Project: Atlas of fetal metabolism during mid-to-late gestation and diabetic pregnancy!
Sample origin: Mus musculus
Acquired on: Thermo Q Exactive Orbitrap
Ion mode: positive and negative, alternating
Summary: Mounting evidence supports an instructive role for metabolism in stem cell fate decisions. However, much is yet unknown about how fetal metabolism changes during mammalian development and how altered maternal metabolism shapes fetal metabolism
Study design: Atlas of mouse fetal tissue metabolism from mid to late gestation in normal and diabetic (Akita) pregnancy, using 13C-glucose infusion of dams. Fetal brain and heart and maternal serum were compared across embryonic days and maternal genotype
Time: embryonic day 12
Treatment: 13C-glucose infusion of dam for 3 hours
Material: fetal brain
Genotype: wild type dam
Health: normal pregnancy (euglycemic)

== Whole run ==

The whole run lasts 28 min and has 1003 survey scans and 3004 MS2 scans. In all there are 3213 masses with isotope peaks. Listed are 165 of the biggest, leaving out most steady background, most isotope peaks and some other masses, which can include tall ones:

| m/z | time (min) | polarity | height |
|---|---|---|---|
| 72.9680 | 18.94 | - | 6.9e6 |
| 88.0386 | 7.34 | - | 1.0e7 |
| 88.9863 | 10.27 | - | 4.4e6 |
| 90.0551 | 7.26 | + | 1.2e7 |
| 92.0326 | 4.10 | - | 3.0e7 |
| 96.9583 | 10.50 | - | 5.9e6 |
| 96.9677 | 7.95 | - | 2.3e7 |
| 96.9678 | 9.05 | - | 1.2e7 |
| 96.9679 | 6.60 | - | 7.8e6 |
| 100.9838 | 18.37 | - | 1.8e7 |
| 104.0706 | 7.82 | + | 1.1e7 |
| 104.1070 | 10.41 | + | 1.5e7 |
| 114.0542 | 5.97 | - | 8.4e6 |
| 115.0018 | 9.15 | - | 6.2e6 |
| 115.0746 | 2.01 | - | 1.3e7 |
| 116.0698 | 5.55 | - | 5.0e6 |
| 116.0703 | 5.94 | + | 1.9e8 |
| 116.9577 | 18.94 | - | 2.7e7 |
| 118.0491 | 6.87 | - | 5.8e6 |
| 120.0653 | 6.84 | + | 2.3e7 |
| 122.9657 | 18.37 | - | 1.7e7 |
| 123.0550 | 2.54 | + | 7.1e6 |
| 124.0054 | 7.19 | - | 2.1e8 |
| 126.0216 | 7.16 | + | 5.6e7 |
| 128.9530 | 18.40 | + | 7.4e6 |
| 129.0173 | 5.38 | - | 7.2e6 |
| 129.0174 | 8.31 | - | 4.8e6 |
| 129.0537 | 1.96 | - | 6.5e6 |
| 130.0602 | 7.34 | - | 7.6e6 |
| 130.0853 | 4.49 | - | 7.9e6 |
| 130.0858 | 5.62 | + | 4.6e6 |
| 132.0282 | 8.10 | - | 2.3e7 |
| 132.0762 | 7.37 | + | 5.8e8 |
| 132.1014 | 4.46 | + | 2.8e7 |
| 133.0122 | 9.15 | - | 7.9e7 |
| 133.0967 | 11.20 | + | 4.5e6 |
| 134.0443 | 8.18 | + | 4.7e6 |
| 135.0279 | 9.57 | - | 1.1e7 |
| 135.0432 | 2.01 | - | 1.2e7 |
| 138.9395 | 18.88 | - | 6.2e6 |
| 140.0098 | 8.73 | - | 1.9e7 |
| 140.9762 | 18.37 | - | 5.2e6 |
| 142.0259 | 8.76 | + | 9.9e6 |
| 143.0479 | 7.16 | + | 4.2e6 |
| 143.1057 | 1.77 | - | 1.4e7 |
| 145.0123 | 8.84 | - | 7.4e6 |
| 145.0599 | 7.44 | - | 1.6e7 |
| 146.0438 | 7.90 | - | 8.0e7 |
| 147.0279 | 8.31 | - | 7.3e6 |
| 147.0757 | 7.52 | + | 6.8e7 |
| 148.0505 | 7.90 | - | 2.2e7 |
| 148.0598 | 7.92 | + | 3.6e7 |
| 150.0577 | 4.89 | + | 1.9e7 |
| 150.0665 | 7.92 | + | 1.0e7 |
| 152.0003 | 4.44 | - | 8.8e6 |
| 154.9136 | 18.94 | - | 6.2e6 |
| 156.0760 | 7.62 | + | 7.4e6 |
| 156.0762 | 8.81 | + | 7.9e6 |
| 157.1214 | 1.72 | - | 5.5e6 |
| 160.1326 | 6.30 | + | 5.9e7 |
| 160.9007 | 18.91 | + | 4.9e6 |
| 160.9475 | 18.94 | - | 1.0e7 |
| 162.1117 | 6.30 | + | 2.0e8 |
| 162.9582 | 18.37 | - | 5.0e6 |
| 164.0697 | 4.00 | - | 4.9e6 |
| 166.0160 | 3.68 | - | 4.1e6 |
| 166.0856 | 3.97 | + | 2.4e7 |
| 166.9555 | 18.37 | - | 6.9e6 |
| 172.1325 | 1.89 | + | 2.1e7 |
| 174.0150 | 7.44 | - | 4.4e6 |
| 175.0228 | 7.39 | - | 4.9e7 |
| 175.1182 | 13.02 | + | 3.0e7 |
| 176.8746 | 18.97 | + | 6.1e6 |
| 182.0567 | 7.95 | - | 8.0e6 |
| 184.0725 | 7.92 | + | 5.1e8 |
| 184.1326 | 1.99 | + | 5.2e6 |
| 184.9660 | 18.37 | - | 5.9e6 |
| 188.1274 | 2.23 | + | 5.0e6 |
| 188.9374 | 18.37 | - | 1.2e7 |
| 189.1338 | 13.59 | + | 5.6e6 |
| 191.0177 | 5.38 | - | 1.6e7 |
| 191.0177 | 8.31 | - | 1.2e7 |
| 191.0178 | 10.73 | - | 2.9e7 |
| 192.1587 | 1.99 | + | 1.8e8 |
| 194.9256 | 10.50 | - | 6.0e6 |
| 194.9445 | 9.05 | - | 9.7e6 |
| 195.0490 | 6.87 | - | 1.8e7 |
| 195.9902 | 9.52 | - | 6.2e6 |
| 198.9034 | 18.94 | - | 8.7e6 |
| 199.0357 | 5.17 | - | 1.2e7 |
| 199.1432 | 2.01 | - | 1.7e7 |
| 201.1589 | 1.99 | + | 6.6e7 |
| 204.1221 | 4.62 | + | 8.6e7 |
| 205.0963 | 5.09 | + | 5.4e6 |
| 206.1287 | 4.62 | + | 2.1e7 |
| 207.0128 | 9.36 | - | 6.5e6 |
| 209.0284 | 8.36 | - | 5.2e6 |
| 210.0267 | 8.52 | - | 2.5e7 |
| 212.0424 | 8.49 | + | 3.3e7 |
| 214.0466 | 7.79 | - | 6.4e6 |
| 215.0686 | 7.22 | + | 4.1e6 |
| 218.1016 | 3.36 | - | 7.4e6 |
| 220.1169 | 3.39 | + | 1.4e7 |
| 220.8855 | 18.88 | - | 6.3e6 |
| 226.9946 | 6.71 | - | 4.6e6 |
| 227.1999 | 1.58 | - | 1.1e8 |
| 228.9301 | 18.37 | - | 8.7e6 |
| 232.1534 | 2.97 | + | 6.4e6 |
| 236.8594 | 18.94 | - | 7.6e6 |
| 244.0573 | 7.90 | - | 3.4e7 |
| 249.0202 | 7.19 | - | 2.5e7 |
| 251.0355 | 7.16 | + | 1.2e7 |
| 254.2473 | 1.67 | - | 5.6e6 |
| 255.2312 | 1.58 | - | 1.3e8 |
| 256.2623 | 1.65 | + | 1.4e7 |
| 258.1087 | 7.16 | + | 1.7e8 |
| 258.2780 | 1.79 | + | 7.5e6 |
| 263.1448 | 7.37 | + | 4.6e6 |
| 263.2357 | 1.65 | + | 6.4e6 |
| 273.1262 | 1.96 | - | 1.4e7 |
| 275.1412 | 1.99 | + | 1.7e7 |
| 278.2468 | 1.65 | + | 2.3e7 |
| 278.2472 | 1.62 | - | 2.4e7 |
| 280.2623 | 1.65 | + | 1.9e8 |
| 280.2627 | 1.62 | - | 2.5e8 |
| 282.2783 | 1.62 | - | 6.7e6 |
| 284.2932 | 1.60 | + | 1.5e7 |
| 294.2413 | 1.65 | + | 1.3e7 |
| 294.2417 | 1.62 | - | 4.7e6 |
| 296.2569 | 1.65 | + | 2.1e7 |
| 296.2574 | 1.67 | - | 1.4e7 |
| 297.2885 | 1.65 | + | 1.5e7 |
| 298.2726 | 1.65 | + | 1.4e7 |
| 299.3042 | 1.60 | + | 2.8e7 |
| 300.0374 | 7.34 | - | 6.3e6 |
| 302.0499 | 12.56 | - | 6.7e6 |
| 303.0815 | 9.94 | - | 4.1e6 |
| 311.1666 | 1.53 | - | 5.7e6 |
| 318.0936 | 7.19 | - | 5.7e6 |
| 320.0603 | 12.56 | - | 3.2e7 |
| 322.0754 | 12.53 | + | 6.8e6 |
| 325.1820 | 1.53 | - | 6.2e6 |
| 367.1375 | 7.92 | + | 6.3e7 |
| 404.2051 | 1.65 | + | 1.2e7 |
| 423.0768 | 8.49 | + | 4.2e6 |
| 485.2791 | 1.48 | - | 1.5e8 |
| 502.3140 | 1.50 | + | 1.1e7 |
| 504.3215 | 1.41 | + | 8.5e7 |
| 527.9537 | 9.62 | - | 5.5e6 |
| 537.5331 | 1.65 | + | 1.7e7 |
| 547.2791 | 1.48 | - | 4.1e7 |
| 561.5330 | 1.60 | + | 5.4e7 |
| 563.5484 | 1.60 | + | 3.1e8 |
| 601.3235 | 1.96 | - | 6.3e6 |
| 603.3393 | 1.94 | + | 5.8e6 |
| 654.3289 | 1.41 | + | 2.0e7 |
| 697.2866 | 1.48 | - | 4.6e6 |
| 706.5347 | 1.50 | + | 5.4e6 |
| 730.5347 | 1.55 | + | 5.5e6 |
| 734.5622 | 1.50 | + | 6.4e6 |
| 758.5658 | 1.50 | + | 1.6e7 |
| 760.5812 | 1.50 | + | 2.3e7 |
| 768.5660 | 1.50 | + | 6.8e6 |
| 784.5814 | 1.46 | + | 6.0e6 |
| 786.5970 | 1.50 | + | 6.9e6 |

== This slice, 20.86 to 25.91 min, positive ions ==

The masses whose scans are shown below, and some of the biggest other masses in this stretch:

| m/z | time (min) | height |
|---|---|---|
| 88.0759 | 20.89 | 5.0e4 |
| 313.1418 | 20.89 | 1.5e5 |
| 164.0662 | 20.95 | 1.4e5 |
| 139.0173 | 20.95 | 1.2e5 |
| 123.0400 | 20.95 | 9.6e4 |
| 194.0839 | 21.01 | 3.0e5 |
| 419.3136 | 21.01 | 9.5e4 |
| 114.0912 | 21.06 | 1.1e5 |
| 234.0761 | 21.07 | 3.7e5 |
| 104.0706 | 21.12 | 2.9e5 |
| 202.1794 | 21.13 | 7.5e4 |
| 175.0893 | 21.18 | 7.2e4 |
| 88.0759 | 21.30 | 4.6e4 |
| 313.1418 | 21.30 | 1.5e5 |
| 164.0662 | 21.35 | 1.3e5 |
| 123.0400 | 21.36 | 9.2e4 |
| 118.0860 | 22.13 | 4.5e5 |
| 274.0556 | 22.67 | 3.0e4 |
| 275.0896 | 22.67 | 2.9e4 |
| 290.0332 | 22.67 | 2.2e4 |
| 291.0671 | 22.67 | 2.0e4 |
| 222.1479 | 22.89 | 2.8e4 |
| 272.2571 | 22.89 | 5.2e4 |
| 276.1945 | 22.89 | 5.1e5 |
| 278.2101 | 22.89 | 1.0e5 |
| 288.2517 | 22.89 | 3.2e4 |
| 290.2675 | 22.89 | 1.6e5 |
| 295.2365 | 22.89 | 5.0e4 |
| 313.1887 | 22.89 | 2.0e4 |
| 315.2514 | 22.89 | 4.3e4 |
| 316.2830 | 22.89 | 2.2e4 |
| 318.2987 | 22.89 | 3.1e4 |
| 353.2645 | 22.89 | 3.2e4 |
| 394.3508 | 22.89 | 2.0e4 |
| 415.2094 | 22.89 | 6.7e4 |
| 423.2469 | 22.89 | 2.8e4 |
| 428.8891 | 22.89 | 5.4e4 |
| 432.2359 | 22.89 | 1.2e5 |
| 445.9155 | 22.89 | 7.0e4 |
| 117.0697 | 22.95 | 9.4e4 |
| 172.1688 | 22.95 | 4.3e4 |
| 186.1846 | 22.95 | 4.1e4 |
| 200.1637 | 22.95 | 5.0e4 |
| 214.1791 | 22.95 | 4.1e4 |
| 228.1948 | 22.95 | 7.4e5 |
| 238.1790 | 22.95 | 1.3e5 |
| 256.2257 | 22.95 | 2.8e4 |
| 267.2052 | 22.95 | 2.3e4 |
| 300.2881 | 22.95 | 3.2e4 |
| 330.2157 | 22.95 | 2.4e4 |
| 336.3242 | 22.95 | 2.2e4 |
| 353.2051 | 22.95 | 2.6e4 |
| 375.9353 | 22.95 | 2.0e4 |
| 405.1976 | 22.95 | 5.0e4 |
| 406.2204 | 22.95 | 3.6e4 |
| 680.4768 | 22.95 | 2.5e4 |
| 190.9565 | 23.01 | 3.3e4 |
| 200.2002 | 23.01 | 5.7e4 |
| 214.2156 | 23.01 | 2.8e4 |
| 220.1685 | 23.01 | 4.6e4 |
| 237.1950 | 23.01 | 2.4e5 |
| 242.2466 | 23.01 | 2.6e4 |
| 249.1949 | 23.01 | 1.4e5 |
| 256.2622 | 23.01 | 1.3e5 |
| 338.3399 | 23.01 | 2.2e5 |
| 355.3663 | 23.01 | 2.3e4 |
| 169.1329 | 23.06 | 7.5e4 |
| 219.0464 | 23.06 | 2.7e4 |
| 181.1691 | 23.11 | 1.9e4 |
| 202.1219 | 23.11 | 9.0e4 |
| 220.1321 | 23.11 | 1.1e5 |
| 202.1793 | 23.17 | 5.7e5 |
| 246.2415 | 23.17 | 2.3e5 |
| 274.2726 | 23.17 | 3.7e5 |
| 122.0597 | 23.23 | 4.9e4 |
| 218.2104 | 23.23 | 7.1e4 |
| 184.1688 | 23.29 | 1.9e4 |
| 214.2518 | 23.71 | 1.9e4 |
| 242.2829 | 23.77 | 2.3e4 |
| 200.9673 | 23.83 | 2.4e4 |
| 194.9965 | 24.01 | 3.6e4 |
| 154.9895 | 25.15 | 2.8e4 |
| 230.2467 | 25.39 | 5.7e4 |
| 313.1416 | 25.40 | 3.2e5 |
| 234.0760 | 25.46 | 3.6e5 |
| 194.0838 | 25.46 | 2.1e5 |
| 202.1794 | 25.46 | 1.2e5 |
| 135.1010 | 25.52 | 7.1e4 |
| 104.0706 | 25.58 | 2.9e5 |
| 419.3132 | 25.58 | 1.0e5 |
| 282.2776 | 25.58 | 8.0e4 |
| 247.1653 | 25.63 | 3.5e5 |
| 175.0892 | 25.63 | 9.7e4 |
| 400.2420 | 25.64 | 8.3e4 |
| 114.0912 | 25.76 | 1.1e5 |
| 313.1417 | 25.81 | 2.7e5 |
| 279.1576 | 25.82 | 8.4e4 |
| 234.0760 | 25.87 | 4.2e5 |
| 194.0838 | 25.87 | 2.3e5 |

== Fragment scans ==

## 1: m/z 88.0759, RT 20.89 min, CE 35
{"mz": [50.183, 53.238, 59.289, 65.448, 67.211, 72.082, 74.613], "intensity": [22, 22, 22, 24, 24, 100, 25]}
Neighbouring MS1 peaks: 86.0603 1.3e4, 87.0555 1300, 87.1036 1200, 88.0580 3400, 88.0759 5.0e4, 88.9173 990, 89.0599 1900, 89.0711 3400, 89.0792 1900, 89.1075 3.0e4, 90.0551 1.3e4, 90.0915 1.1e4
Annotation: Composition C4H10NO+; not identified further. This scan alone may not settle the call. Much of the strong signal is not assigned to this ion.

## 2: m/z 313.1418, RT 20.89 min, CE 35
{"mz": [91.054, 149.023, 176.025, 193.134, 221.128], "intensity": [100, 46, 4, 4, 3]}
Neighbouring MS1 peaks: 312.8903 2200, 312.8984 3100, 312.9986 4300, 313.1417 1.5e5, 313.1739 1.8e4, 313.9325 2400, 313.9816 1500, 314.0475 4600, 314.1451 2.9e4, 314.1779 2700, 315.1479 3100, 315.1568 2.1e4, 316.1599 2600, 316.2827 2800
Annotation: Likely Benzyl butyl phthalate, CCCCOC(=O)c1ccccc1C(=O)OCc1ccccc1 or a close isomer (C19H20O4, [M+H]+).
Peak formulas, by exact mass: m/z 91.054 C7H7+; m/z 149.023 C8H5O3+

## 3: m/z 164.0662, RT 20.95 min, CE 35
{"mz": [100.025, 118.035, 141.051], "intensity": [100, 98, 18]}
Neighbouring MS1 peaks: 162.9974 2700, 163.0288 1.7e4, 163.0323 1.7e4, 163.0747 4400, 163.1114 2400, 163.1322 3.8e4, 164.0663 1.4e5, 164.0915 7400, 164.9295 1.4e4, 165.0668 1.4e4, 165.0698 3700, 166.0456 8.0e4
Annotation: Reads as magnesium adduct ion (MgC6H10N3O+).

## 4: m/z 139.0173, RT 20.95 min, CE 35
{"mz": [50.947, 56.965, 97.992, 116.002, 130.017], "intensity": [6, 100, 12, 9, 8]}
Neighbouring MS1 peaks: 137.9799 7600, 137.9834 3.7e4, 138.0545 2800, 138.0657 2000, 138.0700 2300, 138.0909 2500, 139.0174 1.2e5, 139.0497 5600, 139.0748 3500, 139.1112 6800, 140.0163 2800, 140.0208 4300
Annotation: Reads as calcium adduct ion (CaC4H7N2O+). This scan alone may not settle the call.

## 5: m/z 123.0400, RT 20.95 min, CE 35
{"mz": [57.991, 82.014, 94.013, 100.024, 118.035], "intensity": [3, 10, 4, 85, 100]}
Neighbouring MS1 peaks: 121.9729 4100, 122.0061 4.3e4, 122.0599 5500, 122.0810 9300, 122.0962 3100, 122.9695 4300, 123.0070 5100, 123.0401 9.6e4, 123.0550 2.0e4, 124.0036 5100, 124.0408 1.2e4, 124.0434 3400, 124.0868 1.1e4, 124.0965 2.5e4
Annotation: Reads as magnesium adduct ion (MgC4H7N2O+).

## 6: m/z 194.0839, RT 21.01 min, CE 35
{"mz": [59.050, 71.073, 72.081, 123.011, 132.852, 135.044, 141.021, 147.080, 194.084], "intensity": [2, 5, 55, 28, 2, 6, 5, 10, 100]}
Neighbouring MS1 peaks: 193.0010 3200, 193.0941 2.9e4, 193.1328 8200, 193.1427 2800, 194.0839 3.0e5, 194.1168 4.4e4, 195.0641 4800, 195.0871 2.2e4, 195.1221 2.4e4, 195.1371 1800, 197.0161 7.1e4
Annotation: Tentative composition C7H16NO3S+.
Peak formulas, by exact mass: m/z 72.081 C4H10N+; m/z 123.011 C3H7O3S+ loss of C4H9N; m/z 194.084 C7H16NO3S+ precursor

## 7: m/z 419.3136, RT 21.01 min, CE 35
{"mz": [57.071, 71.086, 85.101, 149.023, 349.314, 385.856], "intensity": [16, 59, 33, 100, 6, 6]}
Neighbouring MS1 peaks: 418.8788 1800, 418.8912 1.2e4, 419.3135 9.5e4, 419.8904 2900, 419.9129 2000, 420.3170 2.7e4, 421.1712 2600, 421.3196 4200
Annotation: Candidate ion formulas, none certain: C26H43O4+, score 0.86. Assuming C26H43O4+: fragment formulas: 149.023 C8H5O3+, 85.101 C6H13+, 71.086 C5H11+, 57.071 C4H9+. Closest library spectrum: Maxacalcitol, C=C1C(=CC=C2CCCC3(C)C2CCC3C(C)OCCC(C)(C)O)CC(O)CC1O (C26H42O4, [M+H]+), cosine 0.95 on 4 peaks; too weak to name it.

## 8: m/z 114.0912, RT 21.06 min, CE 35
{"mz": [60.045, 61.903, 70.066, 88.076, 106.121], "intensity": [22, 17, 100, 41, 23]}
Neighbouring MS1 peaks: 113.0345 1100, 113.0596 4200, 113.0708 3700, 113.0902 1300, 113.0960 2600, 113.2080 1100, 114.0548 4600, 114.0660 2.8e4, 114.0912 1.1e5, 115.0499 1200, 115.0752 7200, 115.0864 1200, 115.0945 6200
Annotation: Likely formula C6H11NO ([M+H]+, ion C6H12NO+).
Ranked candidates for C6H11NO [M+H]+: 2,4,5-trimethyl-2,5-dihydro-1,3-oxazole, CC1=NC(C)OC1C, p=26%; not listed, p=74%
Peak formulas, by exact mass: m/z 60.045 C2H6NO+ loss of C4H6; m/z 70.066 C4H8N+ loss of C2H4O; m/z 88.076 C4H10NO+ loss of C2H2

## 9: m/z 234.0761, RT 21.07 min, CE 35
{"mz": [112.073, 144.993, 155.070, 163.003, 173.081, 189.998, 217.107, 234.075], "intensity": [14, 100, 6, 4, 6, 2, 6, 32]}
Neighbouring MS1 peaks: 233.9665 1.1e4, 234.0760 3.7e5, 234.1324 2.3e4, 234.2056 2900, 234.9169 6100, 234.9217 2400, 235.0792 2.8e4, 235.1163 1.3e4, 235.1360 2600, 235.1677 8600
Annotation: [M+Na]+ of C7H17NO4S; best candidate, uncertain: C[N+](C)(CCO)CCCS(=O)(=O)[O-].
Ranked candidates for C7H17NO4S [M+Na]+: C[N+](C)(CCO)CCCS(=O)(=O)[O-], p=58%; not listed, p=42%
Peak formulas, by exact mass: m/z 112.073 C4H11NNaO+; m/z 144.993 C3H6NaO3S+ loss of C4H11NO; m/z 234.075 C7H17NNaO4S+ precursor

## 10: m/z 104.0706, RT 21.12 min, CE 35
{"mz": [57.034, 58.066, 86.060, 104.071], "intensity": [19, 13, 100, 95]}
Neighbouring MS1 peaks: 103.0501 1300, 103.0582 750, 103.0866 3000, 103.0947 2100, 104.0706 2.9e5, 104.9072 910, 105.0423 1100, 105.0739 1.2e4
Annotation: [M+H]+ of C4H9NO2; best candidate, uncertain: 3-aminoisobutanoic acid, CC(CN)C(=O)O.
Ranked candidates for C4H9NO2 [M+H]+: 3-aminoisobutanoic acid, CC(CN)C(=O)O, p=62%; not listed, p=38%
Peak formulas, by exact mass: m/z 57.034 C3H5O+ loss of CH5NO; m/z 58.066 C3H8N+ loss of CH2O2; m/z 86.060 C4H8NO+ loss of H2O; m/z 104.071 C4H10NO2+ precursor

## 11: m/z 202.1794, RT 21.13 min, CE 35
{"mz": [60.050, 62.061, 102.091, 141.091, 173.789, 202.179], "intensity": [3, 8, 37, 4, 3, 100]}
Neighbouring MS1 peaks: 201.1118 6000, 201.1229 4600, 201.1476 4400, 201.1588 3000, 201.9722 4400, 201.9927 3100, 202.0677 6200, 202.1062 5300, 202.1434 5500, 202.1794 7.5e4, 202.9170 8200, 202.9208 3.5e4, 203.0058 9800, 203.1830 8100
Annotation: Likely 4-Hydroxy-1-(2-hydroxyethyl)-2,2,6,6-tetramethylpiperidine, CC1(C)CC(O)CC(C)(C)N1CCO (C11H23NO2, [M+H]+).
Ranked candidates for C11H23NO2 [M+H]+: 4-Hydroxy-1-(2-hydroxyethyl)-2,2,6,6-tetramethylpiperidine, CC1(C)CC(O)CC(C)(C)N1CCO, p=77%; not listed, p=23%
Peak formulas, by exact mass: m/z 62.061 C2H8NO+; m/z 102.091 C5H12NO+; m/z 202.179 C11H24NO2+ precursor

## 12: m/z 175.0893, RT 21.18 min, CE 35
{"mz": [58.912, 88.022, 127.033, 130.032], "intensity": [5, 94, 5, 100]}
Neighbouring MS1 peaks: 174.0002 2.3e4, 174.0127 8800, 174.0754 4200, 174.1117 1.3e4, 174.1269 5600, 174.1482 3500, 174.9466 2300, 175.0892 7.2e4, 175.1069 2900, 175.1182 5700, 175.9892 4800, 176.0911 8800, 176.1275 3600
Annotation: [M+H]+ of C7H14N2OS; best candidate, uncertain: N,N-dimethylmorpholine-4-carbothioamide, CN(C)C(=S)N1CCOCC1. This scan alone may not settle the call.
Ranked candidates for C7H14N2OS [M+H]+: N,N-dimethylmorpholine-4-carbothioamide, CN(C)C(=S)N1CCOCC1, p=55%; not listed, p=45%
Peak formulas, by exact mass: m/z 88.022 C3H6NS+ loss of C4H9NO; m/z 127.033 C5H7N2S+; m/z 130.032 C5H8NOS+ loss of C2H7N

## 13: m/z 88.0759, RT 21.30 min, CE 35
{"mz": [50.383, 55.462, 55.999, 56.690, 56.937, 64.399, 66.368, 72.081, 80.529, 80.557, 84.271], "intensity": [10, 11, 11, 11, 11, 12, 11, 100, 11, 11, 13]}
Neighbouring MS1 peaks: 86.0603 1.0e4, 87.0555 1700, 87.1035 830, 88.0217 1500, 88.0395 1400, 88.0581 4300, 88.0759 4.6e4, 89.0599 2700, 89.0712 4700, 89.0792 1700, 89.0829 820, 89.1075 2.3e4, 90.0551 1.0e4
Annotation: Composition C4H10NO+; not identified further. This scan alone may not settle the call. Much of the strong signal is not assigned to this ion.

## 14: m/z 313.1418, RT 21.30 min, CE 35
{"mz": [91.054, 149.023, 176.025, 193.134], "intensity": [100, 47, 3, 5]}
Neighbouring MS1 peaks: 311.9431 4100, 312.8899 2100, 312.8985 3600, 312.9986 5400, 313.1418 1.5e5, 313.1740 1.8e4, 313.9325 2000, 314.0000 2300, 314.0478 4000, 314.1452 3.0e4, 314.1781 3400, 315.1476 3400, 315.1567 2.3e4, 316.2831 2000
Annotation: Likely Benzyl butyl phthalate, CCCCOC(=O)c1ccccc1C(=O)OCc1ccccc1 or a close isomer (C19H20O4, [M+H]+). Class: Benzene and substituted derivatives.
Peak formulas, by exact mass: m/z 91.054 C7H7+; m/z 149.023 C8H5O3+

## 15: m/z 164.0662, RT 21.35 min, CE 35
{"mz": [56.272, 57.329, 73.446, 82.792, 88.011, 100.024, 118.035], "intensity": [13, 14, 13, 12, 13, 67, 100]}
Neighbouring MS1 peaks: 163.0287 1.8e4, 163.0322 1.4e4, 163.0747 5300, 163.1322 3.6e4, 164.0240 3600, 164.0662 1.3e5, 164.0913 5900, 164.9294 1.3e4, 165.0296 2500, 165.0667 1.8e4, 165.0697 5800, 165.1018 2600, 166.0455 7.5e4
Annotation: Reads as magnesium adduct ion (MgC6H10N3O+). This scan alone may not settle the call.

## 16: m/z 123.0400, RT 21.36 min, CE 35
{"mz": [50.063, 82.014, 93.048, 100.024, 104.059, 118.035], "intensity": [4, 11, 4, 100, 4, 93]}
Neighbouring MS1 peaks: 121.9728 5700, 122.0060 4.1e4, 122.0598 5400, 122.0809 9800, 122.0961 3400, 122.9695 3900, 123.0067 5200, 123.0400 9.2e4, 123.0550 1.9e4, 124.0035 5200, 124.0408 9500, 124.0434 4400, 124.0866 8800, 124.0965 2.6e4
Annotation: Reads as magnesium adduct ion (MgC4H7N2O+).

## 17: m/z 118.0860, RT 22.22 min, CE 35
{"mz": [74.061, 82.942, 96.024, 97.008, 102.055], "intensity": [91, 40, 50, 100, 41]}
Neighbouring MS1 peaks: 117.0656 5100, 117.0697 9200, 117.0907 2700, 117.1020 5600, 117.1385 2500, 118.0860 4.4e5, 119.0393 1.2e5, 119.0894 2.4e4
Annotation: Composition C5H12NO2+; not identified further. Much of the strong signal is not assigned to this ion.

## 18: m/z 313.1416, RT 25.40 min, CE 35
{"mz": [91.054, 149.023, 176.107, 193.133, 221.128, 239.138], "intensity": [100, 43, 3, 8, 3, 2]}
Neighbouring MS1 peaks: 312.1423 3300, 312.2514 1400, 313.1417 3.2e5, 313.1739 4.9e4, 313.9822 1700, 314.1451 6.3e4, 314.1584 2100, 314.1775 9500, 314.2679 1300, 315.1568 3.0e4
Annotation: Likely Benzyl butyl phthalate, CCCCOC(=O)c1ccccc1C(=O)OCc1ccccc1 or a close isomer (C19H20O4, [M+H]+).
Peak formulas, by exact mass: m/z 91.054 C7H7+; m/z 149.023 C8H5O3+

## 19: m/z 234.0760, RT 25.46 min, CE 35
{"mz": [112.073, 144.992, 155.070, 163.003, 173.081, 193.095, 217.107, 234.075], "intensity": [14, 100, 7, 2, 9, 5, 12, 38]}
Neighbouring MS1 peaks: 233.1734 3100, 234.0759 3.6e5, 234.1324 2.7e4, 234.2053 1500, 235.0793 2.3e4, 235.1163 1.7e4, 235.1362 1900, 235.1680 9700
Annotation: [M+Na]+ of C7H17NO4S; best candidate, uncertain: C[N+](C)(CCO)CCCS(=O)(=O)[O-].
Ranked candidates for C7H17NO4S [M+Na]+: C[N+](C)(CCO)CCCS(=O)(=O)[O-], p=59%; not listed, p=41%
Peak formulas, by exact mass: m/z 112.073 C4H11NNaO+; m/z 144.992 C3H6NaO3S+ loss of C4H11NO; m/z 234.075 C7H17NNaO4S+ precursor

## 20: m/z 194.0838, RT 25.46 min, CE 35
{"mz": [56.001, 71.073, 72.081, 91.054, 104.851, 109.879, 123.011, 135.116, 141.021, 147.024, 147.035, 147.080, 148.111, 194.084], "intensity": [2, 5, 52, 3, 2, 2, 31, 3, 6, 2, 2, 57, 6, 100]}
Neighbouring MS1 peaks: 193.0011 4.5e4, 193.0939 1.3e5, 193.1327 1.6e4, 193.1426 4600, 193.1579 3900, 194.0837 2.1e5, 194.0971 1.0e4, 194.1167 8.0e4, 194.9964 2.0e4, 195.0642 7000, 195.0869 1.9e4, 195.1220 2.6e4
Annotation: Likely formula C7H17NO4S ([M+H-H2O]+, ion C7H16NO3S+). This scan alone may not settle the call.
Ranked candidates for C7H17NO4S [M+H-H2O]+: 3-[2-hydroxypropyl(methyl)amino]propane-1-sulfonic acid, CC(O)CN(C)CCCS(=O)(=O)O, p=32%; not listed, p=68%
Peak formulas, by exact mass: m/z 72.081 C4H10N+; m/z 91.054 C7H7+; m/z 123.011 C3H7O3S+ loss of C4H9N; m/z 194.084 C7H16NO3S+ precursor

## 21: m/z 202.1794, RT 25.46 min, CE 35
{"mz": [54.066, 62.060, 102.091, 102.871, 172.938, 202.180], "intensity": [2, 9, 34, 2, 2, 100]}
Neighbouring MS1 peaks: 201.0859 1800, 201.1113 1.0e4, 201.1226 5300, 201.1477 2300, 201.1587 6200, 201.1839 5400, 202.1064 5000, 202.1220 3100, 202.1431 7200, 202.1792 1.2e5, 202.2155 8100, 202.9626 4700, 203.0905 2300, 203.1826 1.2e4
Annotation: Likely 4-Hydroxy-1-(2-hydroxyethyl)-2,2,6,6-tetramethylpiperidine, CC1(C)CC(O)CC(C)(C)N1CCO (C11H23NO2, [M+H]+).
Ranked candidates for C11H23NO2 [M+H]+: 4-Hydroxy-1-(2-hydroxyethyl)-2,2,6,6-tetramethylpiperidine, CC1(C)CC(O)CC(C)(C)N1CCO, p=77%; not listed, p=23%
Peak formulas, by exact mass: m/z 62.060 C2H8NO+; m/z 102.091 C5H12NO+; m/z 202.180 C11H24NO2+ precursor

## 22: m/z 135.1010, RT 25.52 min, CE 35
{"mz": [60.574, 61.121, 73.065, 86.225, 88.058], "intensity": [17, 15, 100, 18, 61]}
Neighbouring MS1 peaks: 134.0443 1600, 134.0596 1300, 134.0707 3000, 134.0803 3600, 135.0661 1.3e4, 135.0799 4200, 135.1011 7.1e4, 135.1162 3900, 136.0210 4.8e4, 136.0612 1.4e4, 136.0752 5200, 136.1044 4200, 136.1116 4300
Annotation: [M+H]+ of C6H14O3; a weak lead is 2-(2-Ethoxyethoxy)ethanol, CCOCCOCCO or something close to it.

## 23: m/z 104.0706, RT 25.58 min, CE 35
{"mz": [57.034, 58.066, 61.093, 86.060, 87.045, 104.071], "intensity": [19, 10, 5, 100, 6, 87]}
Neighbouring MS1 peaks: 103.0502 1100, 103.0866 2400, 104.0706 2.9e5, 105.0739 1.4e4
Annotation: [M+H]+ of C4H9NO2; best candidate, uncertain: 3-aminoisobutanoic acid, CC(CN)C(=O)O.
Ranked candidates for C4H9NO2 [M+H]+: 3-aminoisobutanoic acid, CC(CN)C(=O)O, p=62%; not listed, p=38%
Peak formulas, by exact mass: m/z 57.034 C3H5O+ loss of CH5NO; m/z 58.066 C3H8N+ loss of CH2O2; m/z 86.060 C4H8NO+ loss of H2O; m/z 87.045 C4H7O2+ loss of NH3; m/z 104.071 C4H10NO2+ precursor

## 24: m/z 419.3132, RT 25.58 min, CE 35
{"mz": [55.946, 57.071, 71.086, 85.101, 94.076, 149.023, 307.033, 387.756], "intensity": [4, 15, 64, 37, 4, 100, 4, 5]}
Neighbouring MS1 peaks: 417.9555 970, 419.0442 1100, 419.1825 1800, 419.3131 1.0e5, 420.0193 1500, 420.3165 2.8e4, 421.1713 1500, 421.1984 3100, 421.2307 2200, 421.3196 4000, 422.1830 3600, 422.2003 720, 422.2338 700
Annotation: Candidate ion formulas, none certain: C26H43O4+, score 0.87. Assuming C26H43O4+: assigned product ions: 149.023 C8H5O3+, 85.101 C6H13+, 71.086 C5H11+, 57.071 C4H9+. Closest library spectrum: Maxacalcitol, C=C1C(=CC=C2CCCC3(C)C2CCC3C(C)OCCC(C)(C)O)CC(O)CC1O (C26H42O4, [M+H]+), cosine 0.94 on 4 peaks; too weak to name it.

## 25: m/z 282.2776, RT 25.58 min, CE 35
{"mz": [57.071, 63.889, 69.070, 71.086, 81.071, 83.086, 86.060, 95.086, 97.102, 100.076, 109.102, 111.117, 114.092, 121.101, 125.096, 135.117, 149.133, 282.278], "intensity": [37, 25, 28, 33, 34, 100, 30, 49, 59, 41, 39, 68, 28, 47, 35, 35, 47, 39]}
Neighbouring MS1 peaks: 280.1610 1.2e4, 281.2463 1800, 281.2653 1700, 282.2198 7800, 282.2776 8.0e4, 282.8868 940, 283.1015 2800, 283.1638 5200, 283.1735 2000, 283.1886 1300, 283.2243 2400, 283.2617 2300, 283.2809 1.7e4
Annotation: Likely formula C18H35NO ([M+H]+, ion C18H36NO+).
Peak formulas, by exact mass: m/z 57.071 C4H9+; m/z 69.070 C5H9+; m/z 71.086 C5H11+; m/z 81.071 C6H9+; m/z 83.086 C6H11+; m/z 86.060 C4H8NO+; m/z 95.086 C7H11+; m/z 97.102 C7H13+; m/z 100.076 C5H10NO+; m/z 109.102 C8H13+; m/z 111.117 C8H15+; m/z 114.092 C6H12NO+; m/z 121.101 C9H13+; m/z 125.096 C8H13O+; m/z 135.117 C10H15+; m/z 149.133 C11H17+; m/z 282.278 C18H36NO+ precursor

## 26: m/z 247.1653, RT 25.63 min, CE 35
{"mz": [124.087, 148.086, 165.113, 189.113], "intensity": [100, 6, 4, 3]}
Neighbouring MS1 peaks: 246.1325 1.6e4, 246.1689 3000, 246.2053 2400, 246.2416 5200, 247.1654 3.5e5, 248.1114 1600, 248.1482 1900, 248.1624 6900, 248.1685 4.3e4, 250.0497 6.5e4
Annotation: Tentative composition C12H19N6+.
Peak formulas, by exact mass: m/z 124.087 C6H10N3+; m/z 148.086 C8H10N3+ loss of C4H9N3

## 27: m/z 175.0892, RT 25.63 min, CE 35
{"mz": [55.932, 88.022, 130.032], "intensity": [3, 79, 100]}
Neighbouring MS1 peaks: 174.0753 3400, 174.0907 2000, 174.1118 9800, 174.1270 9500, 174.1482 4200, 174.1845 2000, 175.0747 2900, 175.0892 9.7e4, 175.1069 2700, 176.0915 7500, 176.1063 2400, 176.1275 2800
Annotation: Tentative composition C7H15N2OS+.
Peak formulas, by exact mass: m/z 88.022 C3H6NS+ loss of C4H9NO; m/z 130.032 C5H8NOS+ loss of C2H7N

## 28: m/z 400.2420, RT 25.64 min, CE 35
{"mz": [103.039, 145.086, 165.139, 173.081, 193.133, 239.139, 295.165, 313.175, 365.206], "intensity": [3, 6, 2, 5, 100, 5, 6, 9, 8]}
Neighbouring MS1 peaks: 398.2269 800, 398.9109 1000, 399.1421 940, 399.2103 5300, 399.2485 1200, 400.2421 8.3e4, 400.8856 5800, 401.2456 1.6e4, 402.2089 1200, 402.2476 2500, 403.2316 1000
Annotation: Candidate ion formulas, none certain: C19H34N3O6+, score 0.62. If right, neutral C19H33N3O6, [M+H]+. Assuming C19H34N3O6+: assigned product ions: 365.206 C19H29N2O5+, 313.175 C15H25N2O5+, 295.165 C15H23N2O4+, 239.139 C12H19N2O3+, 193.133 C11H17N2O+, 173.081 C8H13O4+, 145.086 C7H13O3+. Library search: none.

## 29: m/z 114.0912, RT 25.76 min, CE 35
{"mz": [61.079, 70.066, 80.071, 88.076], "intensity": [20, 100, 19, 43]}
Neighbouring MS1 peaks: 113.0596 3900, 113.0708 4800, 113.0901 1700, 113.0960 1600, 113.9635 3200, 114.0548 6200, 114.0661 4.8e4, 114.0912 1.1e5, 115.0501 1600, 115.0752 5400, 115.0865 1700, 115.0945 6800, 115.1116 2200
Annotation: Likely formula C6H11NO ([M+H]+, ion C6H12NO+).
Ranked candidates for C6H11NO [M+H]+: 2,4,5-trimethyl-2,5-dihydro-1,3-oxazole, CC1=NC(C)OC1C, p=14%; not listed, p=86%
Peak formulas, by exact mass: m/z 70.066 C4H8N+ loss of C2H4O; m/z 88.076 C4H10NO+ loss of C2H2

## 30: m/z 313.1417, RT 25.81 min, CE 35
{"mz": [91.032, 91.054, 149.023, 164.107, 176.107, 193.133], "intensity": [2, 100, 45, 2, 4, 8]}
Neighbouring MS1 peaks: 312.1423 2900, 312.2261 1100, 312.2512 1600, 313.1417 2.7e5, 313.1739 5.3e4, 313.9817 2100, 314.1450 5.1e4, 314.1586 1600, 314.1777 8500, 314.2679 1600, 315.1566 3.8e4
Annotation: Likely Benzyl butyl phthalate, CCCCOC(=O)c1ccccc1C(=O)OCc1ccccc1 or a close isomer (C19H20O4, [M+H]+).
Peak formulas, by exact mass: m/z 91.054 C7H7+; m/z 149.023 C8H5O3+

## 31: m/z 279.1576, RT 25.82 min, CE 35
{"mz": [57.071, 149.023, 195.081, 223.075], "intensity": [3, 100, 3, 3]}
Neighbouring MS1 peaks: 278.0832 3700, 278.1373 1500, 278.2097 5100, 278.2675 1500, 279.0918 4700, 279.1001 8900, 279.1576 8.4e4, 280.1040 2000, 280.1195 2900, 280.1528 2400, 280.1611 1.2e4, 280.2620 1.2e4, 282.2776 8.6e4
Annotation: Likely formula C16H22O4 ([M+H]+, ion C16H23O4+).
Ranked candidates for C16H22O4 [M+H]+: Dibutyl phthalate, CCCCOC(=O)c1ccccc1C(=O)OCCCC, p=27%; Diisobutyl phthalate, CC(C)COC(=O)c1ccccc1C(=O)OCC(C)C, p=6%; MEHP, CCCCC(CC)COC(=O)c1ccccc1C(=O)O, p=3%; not listed, p=64%
Peak formulas, by exact mass: m/z 149.023 C8H5O3+

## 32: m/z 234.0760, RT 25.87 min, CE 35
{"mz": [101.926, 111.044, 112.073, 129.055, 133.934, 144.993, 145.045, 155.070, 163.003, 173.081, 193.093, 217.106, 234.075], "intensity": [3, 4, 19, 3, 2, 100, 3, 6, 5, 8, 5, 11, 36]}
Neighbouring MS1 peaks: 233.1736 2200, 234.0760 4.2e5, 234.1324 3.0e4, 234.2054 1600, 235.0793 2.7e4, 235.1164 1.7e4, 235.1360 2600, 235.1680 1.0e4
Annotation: [M+Na]+ of C7H17NO4S; best candidate, uncertain: C[N+](C)(CCO)CCCS(=O)(=O)[O-].
Ranked candidates for C7H17NO4S [M+Na]+: C[N+](C)(CCO)CCCS(=O)(=O)[O-], p=59%; not listed, p=41%
Peak formulas, by exact mass: m/z 112.073 C4H11NNaO+; m/z 144.993 C3H6NaO3S+ loss of C4H11NO; m/z 163.003 C3H8NaO4S+ loss of C4H9N; m/z 234.075 C7H17NNaO4S+ precursor

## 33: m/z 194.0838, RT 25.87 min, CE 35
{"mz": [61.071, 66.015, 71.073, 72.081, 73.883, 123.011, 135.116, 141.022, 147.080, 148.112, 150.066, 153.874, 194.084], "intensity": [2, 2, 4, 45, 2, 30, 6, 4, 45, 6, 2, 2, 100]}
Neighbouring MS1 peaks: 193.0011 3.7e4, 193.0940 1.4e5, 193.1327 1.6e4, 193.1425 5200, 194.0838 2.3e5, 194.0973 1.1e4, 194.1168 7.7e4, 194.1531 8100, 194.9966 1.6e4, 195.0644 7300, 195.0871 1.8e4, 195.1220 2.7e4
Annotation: Likely formula C7H17NO4S ([M+H-H2O]+, ion C7H16NO3S+). This scan alone may not settle the call.
Ranked candidates for C7H17NO4S [M+H-H2O]+: 3-[2-hydroxypropyl(methyl)amino]propane-1-sulfonic acid, CC(O)CN(C)CCCS(=O)(=O)O, p=32%; not listed, p=68%
Peak formulas, by exact mass: m/z 72.081 C4H10N+; m/z 123.011 C3H7O3S+ loss of C4H9N; m/z 194.084 C7H16NO3S+ precursor

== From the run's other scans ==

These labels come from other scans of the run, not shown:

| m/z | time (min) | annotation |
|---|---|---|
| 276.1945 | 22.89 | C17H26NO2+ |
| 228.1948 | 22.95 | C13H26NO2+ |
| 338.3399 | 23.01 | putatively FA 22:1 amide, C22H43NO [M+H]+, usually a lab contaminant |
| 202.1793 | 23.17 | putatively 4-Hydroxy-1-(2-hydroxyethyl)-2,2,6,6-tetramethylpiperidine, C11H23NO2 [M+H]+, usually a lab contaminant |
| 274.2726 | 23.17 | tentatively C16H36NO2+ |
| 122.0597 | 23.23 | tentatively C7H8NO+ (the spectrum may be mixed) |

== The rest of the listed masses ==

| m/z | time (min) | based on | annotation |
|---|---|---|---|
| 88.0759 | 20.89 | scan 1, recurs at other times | probably C4H10NO+ (the spectrum may be mixed) (perhaps background, or a peak's tail) |
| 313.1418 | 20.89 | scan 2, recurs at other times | likely Benzyl butyl phthalate or an isomer, C19H20O4 [M+H]+, usually a lab contaminant (perhaps background, or a peak's tail) |
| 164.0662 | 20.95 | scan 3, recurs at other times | probably a magnesium adduct ion (perhaps background, or a peak's tail) |
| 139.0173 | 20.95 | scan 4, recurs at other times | probably a calcium adduct ion (perhaps background, or a peak's tail) |
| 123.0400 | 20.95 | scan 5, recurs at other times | probably a magnesium adduct ion (perhaps background, or a peak's tail) |
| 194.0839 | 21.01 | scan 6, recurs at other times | tentatively C7H16NO3S+ (perhaps background, or a peak's tail) |
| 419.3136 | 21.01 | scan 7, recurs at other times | unknown (perhaps background, or a peak's tail) |
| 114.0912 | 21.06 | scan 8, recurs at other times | probably C6H11NO [M+H]+ (perhaps background, or a peak's tail) |
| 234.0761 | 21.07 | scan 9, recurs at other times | tentatively C[N+](C)(CCO)CCCS(=O)(=O)[O-], C7H17NO4S [M+Na]+, usually a lab contaminant (perhaps background, or a peak's tail) |
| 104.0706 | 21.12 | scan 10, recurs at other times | tentatively 3-aminoisobutanoic acid, C4H9NO2 [M+H]+ (perhaps background, or a peak's tail) |
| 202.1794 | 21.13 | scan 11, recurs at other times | likely 4-Hydroxy-1-(2-hydroxyethyl)-2,2,6,6-tetramethylpiperidine, C11H23NO2 [M+H]+, usually a lab contaminant (perhaps background, or a peak's tail) |
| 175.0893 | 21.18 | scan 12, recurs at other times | tentatively N,N-dimethylmorpholine-4-carbothioamide, C7H14N2OS [M+H]+ (perhaps background, or a peak's tail) |
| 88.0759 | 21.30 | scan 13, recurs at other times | probably C4H10NO+ (the spectrum may be mixed) (perhaps background, or a peak's tail) |
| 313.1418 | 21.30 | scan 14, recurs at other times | likely Benzyl butyl phthalate or an isomer, C19H20O4 [M+H]+, usually a lab contaminant (perhaps background, or a peak's tail) |
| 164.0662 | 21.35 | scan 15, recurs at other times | probably a magnesium adduct ion (perhaps background, or a peak's tail) |
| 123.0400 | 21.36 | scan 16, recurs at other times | probably a magnesium adduct ion (perhaps background, or a peak's tail) |
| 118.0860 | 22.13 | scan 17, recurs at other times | probably C5H12NO2+ (the spectrum may be mixed) (perhaps background, or a peak's tail) |
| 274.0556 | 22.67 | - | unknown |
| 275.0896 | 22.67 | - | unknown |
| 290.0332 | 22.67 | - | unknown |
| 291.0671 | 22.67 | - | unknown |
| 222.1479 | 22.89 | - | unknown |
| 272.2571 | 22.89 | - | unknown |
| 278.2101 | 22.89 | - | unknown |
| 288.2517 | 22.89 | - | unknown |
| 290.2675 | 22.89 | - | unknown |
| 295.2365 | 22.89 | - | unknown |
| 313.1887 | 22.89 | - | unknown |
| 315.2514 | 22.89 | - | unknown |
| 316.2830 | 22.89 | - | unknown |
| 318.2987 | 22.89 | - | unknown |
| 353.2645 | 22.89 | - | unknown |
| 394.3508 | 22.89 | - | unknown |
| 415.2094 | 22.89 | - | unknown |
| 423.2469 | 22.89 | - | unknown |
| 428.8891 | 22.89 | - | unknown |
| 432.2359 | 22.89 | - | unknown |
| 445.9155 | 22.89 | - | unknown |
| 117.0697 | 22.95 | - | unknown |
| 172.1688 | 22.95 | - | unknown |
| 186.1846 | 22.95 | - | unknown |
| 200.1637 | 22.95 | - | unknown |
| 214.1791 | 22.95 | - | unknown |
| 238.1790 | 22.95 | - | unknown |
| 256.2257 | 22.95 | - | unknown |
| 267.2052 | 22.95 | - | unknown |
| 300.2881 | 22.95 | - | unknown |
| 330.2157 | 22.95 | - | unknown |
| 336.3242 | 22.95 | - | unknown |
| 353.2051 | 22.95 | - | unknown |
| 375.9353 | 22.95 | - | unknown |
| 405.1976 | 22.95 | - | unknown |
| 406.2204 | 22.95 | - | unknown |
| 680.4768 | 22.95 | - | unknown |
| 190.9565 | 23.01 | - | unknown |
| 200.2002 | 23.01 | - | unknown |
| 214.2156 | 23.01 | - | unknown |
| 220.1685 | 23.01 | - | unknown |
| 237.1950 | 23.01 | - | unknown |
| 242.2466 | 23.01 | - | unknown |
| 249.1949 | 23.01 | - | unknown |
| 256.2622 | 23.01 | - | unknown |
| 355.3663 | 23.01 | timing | probably [M+NH4]+ of the molecule that gives 338.3399 (putatively FA 22:1 amide), usually a lab contaminant |
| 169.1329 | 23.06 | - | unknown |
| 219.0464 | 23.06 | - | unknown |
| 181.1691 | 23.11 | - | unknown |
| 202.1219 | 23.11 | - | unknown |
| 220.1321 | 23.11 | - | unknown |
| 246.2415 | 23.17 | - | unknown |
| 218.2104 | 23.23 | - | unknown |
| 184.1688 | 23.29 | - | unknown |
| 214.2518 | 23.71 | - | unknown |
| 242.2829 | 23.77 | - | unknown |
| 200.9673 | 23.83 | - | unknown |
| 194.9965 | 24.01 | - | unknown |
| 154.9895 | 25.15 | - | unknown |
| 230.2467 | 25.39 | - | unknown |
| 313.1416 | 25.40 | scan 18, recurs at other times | likely Benzyl butyl phthalate or an isomer, C19H20O4 [M+H]+, usually a lab contaminant (perhaps background, or a peak's tail) |
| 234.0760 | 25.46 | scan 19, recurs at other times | tentatively C[N+](C)(CCO)CCCS(=O)(=O)[O-], C7H17NO4S [M+Na]+, usually a lab contaminant (perhaps background, or a peak's tail) |
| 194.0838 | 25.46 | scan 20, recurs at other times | probably C7H17NO4S [M+H-H2O]+ (perhaps background, or a peak's tail) |
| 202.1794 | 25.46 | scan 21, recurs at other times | likely 4-Hydroxy-1-(2-hydroxyethyl)-2,2,6,6-tetramethylpiperidine, C11H23NO2 [M+H]+, usually a lab contaminant (perhaps background, or a peak's tail) |
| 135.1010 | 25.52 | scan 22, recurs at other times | tentatively 2-(2-Ethoxyethoxy)ethanol or an isomer, C6H14O3 [M+H]+, usually a lab contaminant (perhaps background, or a peak's tail) |
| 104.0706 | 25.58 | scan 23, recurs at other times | tentatively 3-aminoisobutanoic acid, C4H9NO2 [M+H]+ (perhaps background, or a peak's tail) |
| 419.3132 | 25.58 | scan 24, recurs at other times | unknown (perhaps background, or a peak's tail) |
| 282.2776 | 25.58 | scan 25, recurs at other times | probably C18H35NO [M+H]+ (perhaps background, or a peak's tail) |
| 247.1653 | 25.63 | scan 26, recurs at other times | tentatively C12H19N6+ (perhaps background, or a peak's tail) |
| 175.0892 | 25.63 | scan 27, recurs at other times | tentatively C7H15N2OS+ (perhaps background, or a peak's tail) |
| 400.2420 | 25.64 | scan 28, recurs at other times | unknown (perhaps background, or a peak's tail) |
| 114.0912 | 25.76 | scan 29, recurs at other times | probably C6H11NO [M+H]+ (perhaps background, or a peak's tail) |
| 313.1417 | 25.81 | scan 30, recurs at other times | likely Benzyl butyl phthalate or an isomer, C19H20O4 [M+H]+, usually a lab contaminant (perhaps background, or a peak's tail) |
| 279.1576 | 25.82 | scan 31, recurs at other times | probably C16H22O4 [M+H]+ (perhaps background, or a peak's tail) |
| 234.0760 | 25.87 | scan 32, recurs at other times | tentatively C[N+](C)(CCO)CCCS(=O)(=O)[O-], C7H17NO4S [M+Na]+, usually a lab contaminant (perhaps background, or a peak's tail) |
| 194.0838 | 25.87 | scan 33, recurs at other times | probably C7H17NO4S [M+H-H2O]+ (perhaps background, or a peak's tail) |

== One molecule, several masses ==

- At 23.01 min, 2 masses probably come from one molecule, putatively FA 22:1 amide (C22H43NO), usually a lab contaminant: 338.3399 [M+H]+ and 355.3663 [M+NH4]+.